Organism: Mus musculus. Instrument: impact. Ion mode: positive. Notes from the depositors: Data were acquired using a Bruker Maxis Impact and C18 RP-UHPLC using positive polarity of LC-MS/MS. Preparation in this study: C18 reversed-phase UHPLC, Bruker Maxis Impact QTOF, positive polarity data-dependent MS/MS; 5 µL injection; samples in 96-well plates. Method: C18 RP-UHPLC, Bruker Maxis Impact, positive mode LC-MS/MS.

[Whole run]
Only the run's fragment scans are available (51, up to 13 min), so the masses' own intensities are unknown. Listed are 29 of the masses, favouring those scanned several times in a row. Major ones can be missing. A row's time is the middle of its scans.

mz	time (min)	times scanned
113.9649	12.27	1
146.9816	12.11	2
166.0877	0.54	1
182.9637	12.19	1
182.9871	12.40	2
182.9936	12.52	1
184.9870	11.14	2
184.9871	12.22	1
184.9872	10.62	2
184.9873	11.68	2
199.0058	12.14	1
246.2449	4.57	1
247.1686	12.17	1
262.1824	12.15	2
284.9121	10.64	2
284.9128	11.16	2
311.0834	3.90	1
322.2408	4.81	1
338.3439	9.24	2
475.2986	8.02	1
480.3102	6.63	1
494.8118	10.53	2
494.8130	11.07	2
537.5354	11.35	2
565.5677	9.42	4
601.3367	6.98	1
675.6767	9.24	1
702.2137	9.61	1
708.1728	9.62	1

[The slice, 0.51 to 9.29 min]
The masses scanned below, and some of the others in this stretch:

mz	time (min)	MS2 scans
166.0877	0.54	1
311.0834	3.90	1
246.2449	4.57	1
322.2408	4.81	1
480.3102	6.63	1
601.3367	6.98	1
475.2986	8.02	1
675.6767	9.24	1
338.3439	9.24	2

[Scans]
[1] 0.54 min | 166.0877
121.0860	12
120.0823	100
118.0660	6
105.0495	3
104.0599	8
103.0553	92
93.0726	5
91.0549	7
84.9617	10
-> Ion formula probably C9H12NO2+. A better scan would help confirm this.

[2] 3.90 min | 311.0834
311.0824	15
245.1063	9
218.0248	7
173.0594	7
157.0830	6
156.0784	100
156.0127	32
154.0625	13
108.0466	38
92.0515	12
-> [M+H]+ of C12H14N4O4S, probably Sulfadimethoxine, COc1cc(NS(=O)(=O)c2ccc(N)cc2)nc(OC)n1. Estimated probability 0.79.
Annotated peaks:
- 311.0824 precursor
- 154.0625 C8H10O3+•
- 108.0466 C3H10NOS+
- 92.0515 C3H10NS+
Structure candidates for C12H14N4O4S [M+H]+, most likely first:
- Sulfadimethoxine, COc1cc(NS(=O)(=O)c2ccc(N)cc2)nc(OC)n1, p=0.79
- sulphamoprine, COc1cc(OC)nc(NS(=O)(=O)c2ccc(N)cc2)n1, p=0.09
- Sulfadoxine, COc1ncnc(NS(=O)(=O)c2ccc(N)cc2)c1OC, p=0.05
- something else, p=0.07

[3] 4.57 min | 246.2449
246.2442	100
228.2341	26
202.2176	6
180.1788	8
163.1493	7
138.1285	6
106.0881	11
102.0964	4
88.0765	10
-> Ion formula probably C14H32NO2+. A better scan would help confirm this.

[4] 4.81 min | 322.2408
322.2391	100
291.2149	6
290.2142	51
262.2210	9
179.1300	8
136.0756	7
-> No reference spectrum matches. Candidate ion formulas, none certain: C16H36NO3S+, score 0.09. Precursor loses CH4O to 290.2142.

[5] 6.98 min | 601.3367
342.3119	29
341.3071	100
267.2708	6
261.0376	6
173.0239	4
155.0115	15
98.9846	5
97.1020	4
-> The ion is C27H54O12P+.

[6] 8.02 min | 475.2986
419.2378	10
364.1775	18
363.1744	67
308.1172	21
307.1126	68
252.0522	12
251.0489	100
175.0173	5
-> C28H44O4P+; most likely C28H43O4P as [M+H]+. No structure assigned.

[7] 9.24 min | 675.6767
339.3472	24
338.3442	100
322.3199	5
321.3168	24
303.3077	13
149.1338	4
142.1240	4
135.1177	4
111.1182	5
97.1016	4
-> The ion is C44H87N2O2+. A better scan would help confirm this.

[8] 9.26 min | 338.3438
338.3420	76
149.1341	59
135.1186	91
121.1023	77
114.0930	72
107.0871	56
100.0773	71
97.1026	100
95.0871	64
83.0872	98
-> The ion is C22H44NO+. A better scan would help confirm this. Some main peaks are unassigned, so the spectrum may be mixed.

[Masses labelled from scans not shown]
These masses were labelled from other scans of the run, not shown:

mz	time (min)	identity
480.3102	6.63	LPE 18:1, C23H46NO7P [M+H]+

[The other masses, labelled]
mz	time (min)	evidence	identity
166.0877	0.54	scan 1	tentatively C9H12NO2+
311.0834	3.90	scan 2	likely Sulfadimethoxine, C12H14N4O4S [M+H]+, often an added standard
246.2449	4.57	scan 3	tentatively C14H32NO2+
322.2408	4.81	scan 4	unknown
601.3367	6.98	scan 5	probably C27H54O12P+
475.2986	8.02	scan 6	probably C28H43O4P [M+H]+
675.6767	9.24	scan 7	probably C44H87N2O2+
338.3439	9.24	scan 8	probably C22H44NO+ (the spectrum may be mixed)